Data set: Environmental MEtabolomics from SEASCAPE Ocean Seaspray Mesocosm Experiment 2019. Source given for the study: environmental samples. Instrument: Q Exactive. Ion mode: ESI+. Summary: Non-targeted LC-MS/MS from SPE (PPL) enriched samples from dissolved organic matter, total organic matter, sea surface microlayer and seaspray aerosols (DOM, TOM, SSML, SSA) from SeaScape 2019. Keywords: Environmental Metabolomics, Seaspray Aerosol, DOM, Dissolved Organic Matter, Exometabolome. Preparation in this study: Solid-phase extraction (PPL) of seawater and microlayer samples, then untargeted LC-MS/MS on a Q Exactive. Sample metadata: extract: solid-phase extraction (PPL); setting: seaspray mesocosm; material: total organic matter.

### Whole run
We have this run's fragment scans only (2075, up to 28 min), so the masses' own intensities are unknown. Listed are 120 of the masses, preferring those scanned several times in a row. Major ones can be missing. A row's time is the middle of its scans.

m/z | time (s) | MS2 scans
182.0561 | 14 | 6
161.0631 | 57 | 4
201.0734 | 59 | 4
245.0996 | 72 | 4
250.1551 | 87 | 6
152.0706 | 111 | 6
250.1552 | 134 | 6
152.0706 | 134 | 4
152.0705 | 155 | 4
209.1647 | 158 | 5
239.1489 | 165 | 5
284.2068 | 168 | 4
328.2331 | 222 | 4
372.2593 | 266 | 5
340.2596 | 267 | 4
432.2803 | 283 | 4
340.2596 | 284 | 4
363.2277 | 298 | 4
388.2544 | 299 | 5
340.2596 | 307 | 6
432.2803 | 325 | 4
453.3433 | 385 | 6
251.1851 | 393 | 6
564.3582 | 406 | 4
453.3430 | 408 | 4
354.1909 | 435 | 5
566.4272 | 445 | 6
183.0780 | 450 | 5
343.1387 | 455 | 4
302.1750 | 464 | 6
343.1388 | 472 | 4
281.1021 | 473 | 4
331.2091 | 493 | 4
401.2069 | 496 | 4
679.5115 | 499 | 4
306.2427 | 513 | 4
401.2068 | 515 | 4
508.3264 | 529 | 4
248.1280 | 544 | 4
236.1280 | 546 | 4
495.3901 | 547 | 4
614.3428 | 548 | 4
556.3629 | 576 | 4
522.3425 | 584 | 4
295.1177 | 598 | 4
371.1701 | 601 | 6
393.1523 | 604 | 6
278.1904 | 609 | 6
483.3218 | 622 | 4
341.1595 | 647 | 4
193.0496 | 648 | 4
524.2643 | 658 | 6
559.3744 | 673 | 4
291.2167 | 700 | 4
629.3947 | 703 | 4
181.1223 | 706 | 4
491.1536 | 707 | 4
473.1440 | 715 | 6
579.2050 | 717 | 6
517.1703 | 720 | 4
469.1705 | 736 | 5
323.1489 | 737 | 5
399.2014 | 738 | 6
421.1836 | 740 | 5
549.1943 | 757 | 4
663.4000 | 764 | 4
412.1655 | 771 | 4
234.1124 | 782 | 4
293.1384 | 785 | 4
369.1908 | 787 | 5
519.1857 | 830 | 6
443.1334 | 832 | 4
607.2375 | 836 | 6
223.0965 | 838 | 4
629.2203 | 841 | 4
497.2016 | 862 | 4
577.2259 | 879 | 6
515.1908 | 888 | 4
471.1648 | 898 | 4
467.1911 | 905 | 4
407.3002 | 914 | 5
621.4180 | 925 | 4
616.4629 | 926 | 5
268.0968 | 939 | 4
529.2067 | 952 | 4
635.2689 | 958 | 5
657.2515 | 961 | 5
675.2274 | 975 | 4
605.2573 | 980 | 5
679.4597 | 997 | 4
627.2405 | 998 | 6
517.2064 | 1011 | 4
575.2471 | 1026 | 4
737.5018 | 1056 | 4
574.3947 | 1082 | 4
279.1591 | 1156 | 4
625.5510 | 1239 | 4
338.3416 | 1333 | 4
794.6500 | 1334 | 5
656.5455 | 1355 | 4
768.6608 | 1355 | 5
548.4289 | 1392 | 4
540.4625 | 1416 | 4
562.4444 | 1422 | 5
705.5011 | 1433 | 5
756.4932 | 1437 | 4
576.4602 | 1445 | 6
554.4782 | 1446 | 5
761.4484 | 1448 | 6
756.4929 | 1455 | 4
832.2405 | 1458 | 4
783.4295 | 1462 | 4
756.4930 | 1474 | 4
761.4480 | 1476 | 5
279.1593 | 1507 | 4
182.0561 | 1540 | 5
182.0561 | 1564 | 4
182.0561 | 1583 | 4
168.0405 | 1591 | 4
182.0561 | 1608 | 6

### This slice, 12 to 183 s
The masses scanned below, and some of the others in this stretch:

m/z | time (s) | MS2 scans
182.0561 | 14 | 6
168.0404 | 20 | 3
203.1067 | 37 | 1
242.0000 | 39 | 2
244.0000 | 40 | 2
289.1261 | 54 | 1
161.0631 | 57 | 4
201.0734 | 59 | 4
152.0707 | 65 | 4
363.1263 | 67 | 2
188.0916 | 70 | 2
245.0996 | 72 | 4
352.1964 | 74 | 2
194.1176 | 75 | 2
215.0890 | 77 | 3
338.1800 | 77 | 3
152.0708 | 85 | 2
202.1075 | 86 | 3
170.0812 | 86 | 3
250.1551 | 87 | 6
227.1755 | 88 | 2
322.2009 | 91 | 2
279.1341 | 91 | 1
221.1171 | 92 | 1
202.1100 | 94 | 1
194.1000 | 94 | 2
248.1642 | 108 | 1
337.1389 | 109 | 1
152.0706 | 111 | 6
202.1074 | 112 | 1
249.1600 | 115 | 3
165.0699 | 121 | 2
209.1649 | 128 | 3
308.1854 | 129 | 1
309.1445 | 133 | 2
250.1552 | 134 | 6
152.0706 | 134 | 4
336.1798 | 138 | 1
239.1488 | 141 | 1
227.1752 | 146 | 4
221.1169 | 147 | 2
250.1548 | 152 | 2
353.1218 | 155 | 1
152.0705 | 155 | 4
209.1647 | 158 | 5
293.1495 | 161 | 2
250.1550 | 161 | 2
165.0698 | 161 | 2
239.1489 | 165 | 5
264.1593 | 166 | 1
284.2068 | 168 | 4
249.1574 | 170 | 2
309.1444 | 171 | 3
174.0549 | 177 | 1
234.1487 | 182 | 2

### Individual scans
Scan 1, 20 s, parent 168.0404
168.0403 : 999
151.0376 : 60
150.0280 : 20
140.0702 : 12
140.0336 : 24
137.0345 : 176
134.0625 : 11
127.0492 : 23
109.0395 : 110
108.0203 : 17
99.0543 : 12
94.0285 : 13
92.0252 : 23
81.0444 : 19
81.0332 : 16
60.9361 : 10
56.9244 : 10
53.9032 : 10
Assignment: Formula only (level 4): C6H5N3O3, [M+H]+.
Peaks:
81.0332: C5H5O+ loss of CHN3O2
81.0444: C4H5N2+ loss of C2HNO3
94.0285: C5H4NO+ loss of CH2N2O2
109.0395: C5H5N2O+ loss of CHNO2
151.0376: C6H5N3O2+•
168.0403: C6H6N3O3+ precursor

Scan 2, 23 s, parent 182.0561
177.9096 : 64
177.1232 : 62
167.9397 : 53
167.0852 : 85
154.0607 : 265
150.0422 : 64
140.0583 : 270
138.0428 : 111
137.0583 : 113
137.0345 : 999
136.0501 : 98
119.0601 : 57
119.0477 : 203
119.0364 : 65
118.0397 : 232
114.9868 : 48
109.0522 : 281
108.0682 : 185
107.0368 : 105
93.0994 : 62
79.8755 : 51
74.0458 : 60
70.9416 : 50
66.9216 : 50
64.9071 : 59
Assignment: C7H8N3O3+; most likely C7H7N3O3 as [M+H]+. No structure assigned. Likely class: Benzene and substituted derivatives.
Ranked candidates for C7H7N3O3 [M+H]+:
N-(4-nitroanilino)formamide, O=CNNc1ccc([N+](=O)[O-])cc1 0.05
N-(2-nitroanilino)formamide, O=CNNc1ccccc1[N+](=O)[O-] 0.05
not listed 0.90
Peaks:
107.0368: C6H5NO+•
108.0682: C6H8N2+•
109.0522: C6H7NO+•
118.0397: C6H4N3+ loss of CH2O2 + H2O
119.0477: C6H5N3+•
136.0501: C6H6N3O+ loss of CH2O2
137.0345: C6H5N2O2+ loss of CH3NO
137.0583: C6H7N3O+•
138.0428: C6H6N2O2+•
140.0583: C6H8N2O2+•
154.0607: C6H8N3O2+ loss of CO

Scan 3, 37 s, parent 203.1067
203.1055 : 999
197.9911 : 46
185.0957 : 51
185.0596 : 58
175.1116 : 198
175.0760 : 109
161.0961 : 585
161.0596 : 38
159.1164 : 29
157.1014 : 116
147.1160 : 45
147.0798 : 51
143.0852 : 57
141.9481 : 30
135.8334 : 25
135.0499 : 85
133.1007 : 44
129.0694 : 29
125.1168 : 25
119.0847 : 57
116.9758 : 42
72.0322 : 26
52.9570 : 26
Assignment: Ion formula C13H15O2+; adduct and structure open.
Peaks:
119.0847: C9H11+ loss of C4H4O2
129.0694: C10H9+ loss of C3H6O2
133.1007: C10H13+ loss of C3H2O2
143.0852: C11H11+ loss of C2H4O2
147.0798: C10H11O+ loss of C3H4O
147.1160: C11H15+ loss of C2O2
157.1014: C12H13+ loss of CH2O2
159.1164: C12H15+ loss of CO2
161.0596: C10H9O2+ loss of C3H6
161.0961: C11H13O+ loss of C2H2O
175.0760: C11H11O2+ loss of C2H4
175.1116: C12H15O+ loss of CO
185.0957: C13H13O+ loss of H2O
203.1055: C13H15O2+ precursor

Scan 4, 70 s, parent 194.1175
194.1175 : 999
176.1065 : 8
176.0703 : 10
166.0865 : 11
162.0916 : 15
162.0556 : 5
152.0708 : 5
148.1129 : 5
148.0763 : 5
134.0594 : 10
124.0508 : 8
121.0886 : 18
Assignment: Ion formula C11H16NO2+; adduct and structure open.
Peaks:
121.0886: C8H11N+•
134.0594: C8H8NO+ loss of C3H8O
148.0763: C9H10NO+ loss of C2H6O
148.1129: C10H14N+ loss of CH2O2
152.0708: C8H10NO2+ loss of C3H6
162.0916: C10H12NO+ loss of CH4O
166.0865: C9H12NO2+ loss of C2H4
176.1065: C11H14NO+ loss of H2O
194.1175: C11H16NO2+ precursor

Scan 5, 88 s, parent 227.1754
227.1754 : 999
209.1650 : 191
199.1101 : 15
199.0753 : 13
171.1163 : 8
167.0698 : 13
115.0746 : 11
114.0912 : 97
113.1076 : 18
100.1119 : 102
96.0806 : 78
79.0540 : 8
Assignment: Ion formula C12H23N2O2+; adduct and structure open.
Peaks:
79.0540: C6H7+
96.0806: C6H10N+
100.1119: C6H14N+
113.1076: C6H13N2+
114.0912: C6H12NO+
115.0746: C6H11O2+
209.1650: C12H21N2O+ loss of H2O
227.1754: C12H23N2O2+ precursor

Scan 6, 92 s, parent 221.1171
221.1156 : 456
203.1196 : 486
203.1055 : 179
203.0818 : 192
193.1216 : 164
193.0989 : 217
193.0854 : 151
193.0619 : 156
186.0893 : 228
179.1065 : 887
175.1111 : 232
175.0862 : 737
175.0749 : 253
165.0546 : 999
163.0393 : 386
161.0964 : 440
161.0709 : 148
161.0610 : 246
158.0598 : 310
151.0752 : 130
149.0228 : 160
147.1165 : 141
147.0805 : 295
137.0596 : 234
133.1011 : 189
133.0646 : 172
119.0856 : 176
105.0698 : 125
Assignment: Ion formula C13H17O3+; adduct and structure open.
Peaks:
105.0698: C8H9+
119.0856: C9H11+
133.0646: C9H9O+ loss of C4H8O2
133.1011: C10H13+ loss of C3H4O3
137.0596: C8H9O2+ loss of C5H8O
147.0805: C10H11O+ loss of C3H6O2
147.1165: C11H15+ loss of C2H2O3
149.0228: C8H5O3+ loss of C5H12
151.0752: C9H11O2+ loss of C4H6O
161.0964: C11H13O+ loss of C2H4O2
163.0393: C9H7O3+ loss of C4H10
165.0546: C9H9O3+ loss of C4H8
175.0749: C11H11O2+ loss of C2H6O
175.1111: C12H15O+ loss of CH2O2
179.1065: C11H15O2+ loss of C2H2O
193.0854: C11H13O3+ loss of C2H4
193.1216: C12H17O2+ loss of CO
221.1156: C13H17O3+ precursor

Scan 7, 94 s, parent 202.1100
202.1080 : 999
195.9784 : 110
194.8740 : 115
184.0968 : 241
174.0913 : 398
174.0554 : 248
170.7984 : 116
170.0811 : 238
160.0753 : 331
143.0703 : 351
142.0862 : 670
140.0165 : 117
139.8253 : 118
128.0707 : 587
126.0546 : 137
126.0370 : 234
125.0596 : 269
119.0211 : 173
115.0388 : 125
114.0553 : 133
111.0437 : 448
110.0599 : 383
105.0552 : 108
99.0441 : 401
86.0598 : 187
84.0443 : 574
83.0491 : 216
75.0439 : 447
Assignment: By mass alone: 160.0753 C10H10NO+.

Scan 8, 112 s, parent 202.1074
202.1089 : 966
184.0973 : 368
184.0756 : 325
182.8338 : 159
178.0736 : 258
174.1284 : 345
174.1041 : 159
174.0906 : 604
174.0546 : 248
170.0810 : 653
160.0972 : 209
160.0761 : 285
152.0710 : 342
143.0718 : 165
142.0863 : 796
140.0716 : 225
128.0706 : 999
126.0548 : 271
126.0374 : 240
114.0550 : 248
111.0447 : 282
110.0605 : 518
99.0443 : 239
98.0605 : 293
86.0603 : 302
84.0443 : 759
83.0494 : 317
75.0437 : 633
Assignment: Tentative formulas, best first: C9H16NO4+, score 0.81. Assuming C9H16NO4+: assigned product ions: 184.0973 C9H14NO3+, 170.0810 C8H12NO3+, 160.0972 C7H14NO3+, 152.0710 C8H10NO2+, 142.0863 C7H12NO2+, 128.0706 C6H10NO2+, 126.0548 C6H8NO2+, 114.0550 C5H8NO2+, 111.0447 C6H7O2+, 110.0605 C6H8NO+, 99.0443 C5H7O2+, 98.0605 C5H8NO+, 86.0603 C4H8NO+, 84.0443 C4H6NO+, 83.0494 C5H7O+, 75.0437 C3H7O2+. Neutral losses: H2O to 184.0973, CH4O to 170.0810, C2H4O2 to 142.0863, C3H9NO2 to 111.0447.

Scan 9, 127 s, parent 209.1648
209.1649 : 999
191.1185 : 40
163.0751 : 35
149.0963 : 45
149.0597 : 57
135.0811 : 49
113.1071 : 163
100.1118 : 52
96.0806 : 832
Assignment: Ion formula C12H21N2O+; adduct and structure open.
Ranked candidates for C12H20N2O [M+H]+:
1-(3,4,5,6-tetrahydro-2H-azepin-7-yl)azepan-2-one, O=C1CCCCCN1C1=NCCCCC1 0.12
not listed 0.88
Peaks:
96.0806: C6H10N+
100.1118: C6H14N+
113.1071: C6H13N2+ loss of C6H8O
135.0811: C9H11O+ loss of C3H10N2
149.0963: C10H13O+ loss of C2H8N2
209.1649: C12H21N2O+ precursor

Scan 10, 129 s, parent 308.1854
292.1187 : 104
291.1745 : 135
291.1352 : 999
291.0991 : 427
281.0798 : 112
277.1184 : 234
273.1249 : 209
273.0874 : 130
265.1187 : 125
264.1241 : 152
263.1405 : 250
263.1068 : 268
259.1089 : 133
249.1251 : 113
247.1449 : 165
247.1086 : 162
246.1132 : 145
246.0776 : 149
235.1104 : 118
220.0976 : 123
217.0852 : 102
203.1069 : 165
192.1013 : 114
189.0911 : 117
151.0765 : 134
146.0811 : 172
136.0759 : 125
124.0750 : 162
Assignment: Tentative composition C17H26NO4+. A better scan would help confirm this. Much of the strong signal is not assigned to this ion.

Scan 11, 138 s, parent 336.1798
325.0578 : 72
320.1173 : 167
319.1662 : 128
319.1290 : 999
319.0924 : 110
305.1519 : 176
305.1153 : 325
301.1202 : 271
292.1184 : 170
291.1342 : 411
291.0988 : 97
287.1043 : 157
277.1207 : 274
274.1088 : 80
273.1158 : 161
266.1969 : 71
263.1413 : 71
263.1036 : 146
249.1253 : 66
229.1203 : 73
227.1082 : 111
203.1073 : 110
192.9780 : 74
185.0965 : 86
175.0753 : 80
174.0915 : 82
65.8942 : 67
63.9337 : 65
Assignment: Tentative composition C18H26NO5+. The call may need more than this one scan. Much of the strong signal is not assigned to this ion.

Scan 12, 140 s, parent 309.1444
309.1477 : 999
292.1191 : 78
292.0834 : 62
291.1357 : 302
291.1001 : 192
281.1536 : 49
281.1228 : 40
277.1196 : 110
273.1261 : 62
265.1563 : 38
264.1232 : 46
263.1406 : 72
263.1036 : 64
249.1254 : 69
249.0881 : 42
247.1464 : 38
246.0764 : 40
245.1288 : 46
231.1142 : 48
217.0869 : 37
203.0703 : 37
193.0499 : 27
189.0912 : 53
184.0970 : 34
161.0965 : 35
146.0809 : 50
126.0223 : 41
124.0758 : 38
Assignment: Neutral losses: CH3NO to 264.1232, C2H6O to 263.1036, CH2O2 + H2O to 245.1288. By mass alone: 146.0809 C6H12NO3+, 124.0758 C7H10NO+.

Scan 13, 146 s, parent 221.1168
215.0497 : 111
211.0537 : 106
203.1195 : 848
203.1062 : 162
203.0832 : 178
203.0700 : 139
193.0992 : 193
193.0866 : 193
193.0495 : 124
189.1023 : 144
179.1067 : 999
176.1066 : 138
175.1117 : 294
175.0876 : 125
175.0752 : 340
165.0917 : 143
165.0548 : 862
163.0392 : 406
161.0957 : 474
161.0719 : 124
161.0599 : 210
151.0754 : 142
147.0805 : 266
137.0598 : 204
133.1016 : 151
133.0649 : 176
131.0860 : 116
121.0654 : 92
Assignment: C13H17O3+; most likely C13H16O3 as [M+H]+. No structure assigned.
Peaks:
121.0654: C8H9O+
131.0860: C10H11+ loss of C3H6O3
133.0649: C9H9O+ loss of C4H8O2
133.1016: C10H13+ loss of C3H4O3
137.0598: C8H9O2+ loss of C5H8O
147.0805: C10H11O+ loss of C3H6O2
151.0754: C9H11O2+ loss of C4H6O
161.0599: C10H9O2+ loss of C3H8O
161.0957: C11H13O+ loss of C2H4O2
163.0392: C9H7O3+ loss of C4H10
165.0548: C9H9O3+ loss of C4H8
165.0917: C10H13O2+ loss of C3H4O
175.0752: C11H11O2+ loss of C2H6O
175.1117: C12H15O+ loss of CH2O2
179.1067: C11H15O2+ loss of C2H2O
193.0866: C11H13O3+ loss of C2H4
203.1062: C13H15O2+ loss of H2O

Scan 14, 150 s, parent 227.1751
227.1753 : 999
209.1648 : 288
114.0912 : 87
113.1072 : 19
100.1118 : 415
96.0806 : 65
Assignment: Ion formula C12H23N2O2+; adduct and structure open.
Peaks:
96.0806: C6H10N+
100.1118: C6H14N+
113.1072: C6H13N2+
114.0912: C6H12NO+
209.1648: C12H21N2O+ loss of H2O
227.1753: C12H23N2O2+ precursor

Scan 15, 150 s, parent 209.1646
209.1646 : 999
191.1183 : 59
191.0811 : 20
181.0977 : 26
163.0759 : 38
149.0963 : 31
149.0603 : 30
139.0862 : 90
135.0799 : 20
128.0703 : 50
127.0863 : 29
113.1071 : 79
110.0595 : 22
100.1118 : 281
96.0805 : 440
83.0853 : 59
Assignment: Ion formula C12H21N2O+; adduct and structure open.
Peaks:
83.0853: C6H11+
96.0805: C6H10N+
100.1118: C6H14N+
110.0595: C6H8NO+ loss of C6H13N
113.1071: C6H13N2+ loss of C6H8O
127.0863: C6H11N2O+ loss of C6H10
135.0799: C9H11O+ loss of C3H10N2
139.0862: C7H11N2O+ loss of C5H10
149.0963: C10H13O+ loss of C2H8N2
209.1646: C12H21N2O+ precursor

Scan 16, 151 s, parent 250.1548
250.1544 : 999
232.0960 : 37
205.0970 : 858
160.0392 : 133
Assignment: Tentative composition C13H20N3O2+.
Peaks:
205.0970: C11H13N2O2+ loss of C2H7N
250.1544: C13H20N3O2+ precursor

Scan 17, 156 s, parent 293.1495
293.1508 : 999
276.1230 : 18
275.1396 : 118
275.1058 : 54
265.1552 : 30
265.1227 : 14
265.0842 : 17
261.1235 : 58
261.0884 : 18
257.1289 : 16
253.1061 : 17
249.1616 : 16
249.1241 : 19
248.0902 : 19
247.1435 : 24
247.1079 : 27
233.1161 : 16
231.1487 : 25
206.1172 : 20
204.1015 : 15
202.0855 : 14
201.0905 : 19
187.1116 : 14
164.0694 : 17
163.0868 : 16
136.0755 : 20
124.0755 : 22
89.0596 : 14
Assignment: C15H21N2O4+; most likely C15H20N2O4 as [M+H]+. No structure assigned.
Ranked candidates for C15H20N2O4 [M+H]+:
Epiderstatin, CC1CC(C)C(O)=NC1=CC(=O)CC1CC(=O)N=C(O)C1 0.44
CC1(C)CC(=O)C(C(=N)CC2CC(=O)NC(=O)C2)=C(O)C1 0.09
not listed 0.47
Peaks:
124.0755: C7H10NO+
136.0755: C8H10NO+
163.0868: C9H11N2O+
187.1116: C13H15O+
201.0905: C13H13O2+ loss of C2H8N2O2
202.0855: C12H12NO2+ loss of C3H9NO2
204.1015: C12H14NO2+ loss of C3H7NO2
206.1172: C12H16NO2+ loss of C3H5NO2
231.1487: C14H19N2O+ loss of CH2O3
233.1161: C14H17O3+ loss of CH4N2O
247.1079: C13H15N2O3+ loss of C2H6O
247.1435: C14H19N2O2+ loss of CH2O2
249.1241: C13H17N2O3+ loss of C2H4O
257.1289: C15H17N2O2+ loss of 2 H2O
261.1235: C14H17N2O3+ loss of CH4O
265.1552: C14H21N2O3+ loss of CO
275.1396: C15H19N2O3+ loss of H2O
276.1230: C15H18NO4+ loss of NH3
293.1508: C15H21N2O4+ precursor

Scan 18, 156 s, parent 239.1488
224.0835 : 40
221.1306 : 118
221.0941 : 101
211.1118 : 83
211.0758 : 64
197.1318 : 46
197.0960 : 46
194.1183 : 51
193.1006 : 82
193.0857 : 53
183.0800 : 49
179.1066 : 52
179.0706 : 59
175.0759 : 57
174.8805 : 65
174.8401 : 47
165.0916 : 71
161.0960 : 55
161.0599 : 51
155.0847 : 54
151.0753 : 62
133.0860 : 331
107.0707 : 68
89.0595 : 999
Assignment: Likely pentaethylene glycol, OCCOCCOCCOCCOCCO (C10H22O6, [M+H]+). Likely class: Organooxygen compounds.
Ranked candidates for C10H22O6 [M+H]+:
pentaethylene glycol, OCCOCCOCCOCCOCCO 0.74
not listed 0.26
Peaks:
89.0595: C4H9O2+
107.0707: C4H11O3+
133.0860: C6H13O3+
151.0753: C9H11O2+

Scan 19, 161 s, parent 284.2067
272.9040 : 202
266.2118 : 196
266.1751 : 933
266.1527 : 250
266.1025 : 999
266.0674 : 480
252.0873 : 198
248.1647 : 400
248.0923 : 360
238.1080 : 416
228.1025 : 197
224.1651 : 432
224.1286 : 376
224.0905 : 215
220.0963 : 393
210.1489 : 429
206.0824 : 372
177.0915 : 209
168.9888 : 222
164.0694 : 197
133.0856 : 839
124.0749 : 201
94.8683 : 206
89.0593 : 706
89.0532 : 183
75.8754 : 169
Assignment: Tentative composition C12H30NO6+. A better scan would help confirm this.

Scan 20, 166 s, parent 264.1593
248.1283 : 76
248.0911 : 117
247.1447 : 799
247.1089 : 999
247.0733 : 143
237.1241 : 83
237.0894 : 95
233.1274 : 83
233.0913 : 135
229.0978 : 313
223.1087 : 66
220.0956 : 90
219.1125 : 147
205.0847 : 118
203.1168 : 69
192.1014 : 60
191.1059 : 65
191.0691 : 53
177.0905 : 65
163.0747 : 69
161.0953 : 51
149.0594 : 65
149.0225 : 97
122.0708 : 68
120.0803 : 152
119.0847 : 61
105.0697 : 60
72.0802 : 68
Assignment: Reads as calcium adduct ion (CaC9H26N3O3+).

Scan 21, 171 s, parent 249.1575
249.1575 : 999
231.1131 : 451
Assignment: Ion formula C12H22N2NaO2+; adduct and structure open. Another ion of the same compound would help confirm this.

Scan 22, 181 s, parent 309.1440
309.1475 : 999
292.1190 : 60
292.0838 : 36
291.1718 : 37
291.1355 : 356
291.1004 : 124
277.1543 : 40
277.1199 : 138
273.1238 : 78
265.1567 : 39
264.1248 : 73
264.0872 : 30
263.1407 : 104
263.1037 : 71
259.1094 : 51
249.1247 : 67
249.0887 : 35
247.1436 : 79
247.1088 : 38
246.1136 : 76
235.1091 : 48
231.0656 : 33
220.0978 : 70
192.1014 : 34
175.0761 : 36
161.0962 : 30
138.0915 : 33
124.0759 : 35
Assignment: Neutral losses: 2 H2O to 273.1238. By mass alone: 138.0915 C8H12NO+, 124.0759 C7H10NO+.

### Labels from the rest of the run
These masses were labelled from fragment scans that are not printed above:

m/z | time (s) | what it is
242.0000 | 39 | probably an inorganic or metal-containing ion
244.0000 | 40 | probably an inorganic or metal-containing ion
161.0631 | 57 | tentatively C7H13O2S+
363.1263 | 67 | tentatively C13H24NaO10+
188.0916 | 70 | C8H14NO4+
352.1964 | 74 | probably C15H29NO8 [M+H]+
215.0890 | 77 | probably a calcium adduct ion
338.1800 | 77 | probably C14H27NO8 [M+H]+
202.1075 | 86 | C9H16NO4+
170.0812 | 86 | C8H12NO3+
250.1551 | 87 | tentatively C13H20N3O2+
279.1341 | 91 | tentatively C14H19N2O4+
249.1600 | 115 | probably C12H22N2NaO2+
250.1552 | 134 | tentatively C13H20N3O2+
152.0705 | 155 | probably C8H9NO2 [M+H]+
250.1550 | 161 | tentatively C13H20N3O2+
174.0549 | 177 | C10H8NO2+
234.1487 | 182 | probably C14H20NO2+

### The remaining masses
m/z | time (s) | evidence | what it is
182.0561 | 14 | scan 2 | probably C7H7N3O3 [M+H]+
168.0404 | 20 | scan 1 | probably C6H5N3O3 [M+H]+
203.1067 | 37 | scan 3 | C13H15O2+
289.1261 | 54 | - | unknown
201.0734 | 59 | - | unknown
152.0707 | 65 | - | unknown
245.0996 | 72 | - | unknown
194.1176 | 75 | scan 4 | C11H16NO2+
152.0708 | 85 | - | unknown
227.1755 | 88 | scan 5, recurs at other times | C12H23N2O2+ (perhaps background, or a peak's tail)
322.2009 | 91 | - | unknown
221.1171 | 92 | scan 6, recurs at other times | C13H17O3+ (perhaps background, or a peak's tail)
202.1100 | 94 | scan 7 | unknown
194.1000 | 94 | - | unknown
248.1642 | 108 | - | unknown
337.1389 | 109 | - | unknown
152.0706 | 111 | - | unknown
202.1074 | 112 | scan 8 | unknown
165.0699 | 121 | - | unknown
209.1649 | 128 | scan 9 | C12H21N2O+
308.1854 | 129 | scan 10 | tentatively C17H26NO4+ (the spectrum may be mixed)
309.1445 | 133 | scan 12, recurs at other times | unknown (perhaps background, or a peak's tail)
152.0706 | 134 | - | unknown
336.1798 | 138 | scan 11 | tentatively C18H26NO5+ (the spectrum may be mixed)
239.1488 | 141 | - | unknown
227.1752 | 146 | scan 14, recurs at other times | C12H23N2O2+ (perhaps background, or a peak's tail)
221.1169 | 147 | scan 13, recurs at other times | probably C13H16O3 [M+H]+ (perhaps background, or a peak's tail)
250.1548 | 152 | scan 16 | tentatively C13H20N3O2+
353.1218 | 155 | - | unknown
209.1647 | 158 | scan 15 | C12H21N2O+
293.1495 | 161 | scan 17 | probably C15H20N2O4 [M+H]+
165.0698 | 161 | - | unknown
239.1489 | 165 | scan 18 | likely pentaethylene glycol, C10H22O6 [M+H]+, usually a lab contaminant
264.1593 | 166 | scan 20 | probably a calcium adduct ion
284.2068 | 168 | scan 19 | tentatively C12H30NO6+, in a PEG-type series, so probably a contaminant
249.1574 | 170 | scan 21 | probably C12H22N2NaO2+
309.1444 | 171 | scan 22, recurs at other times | unknown (perhaps background, or a peak's tail)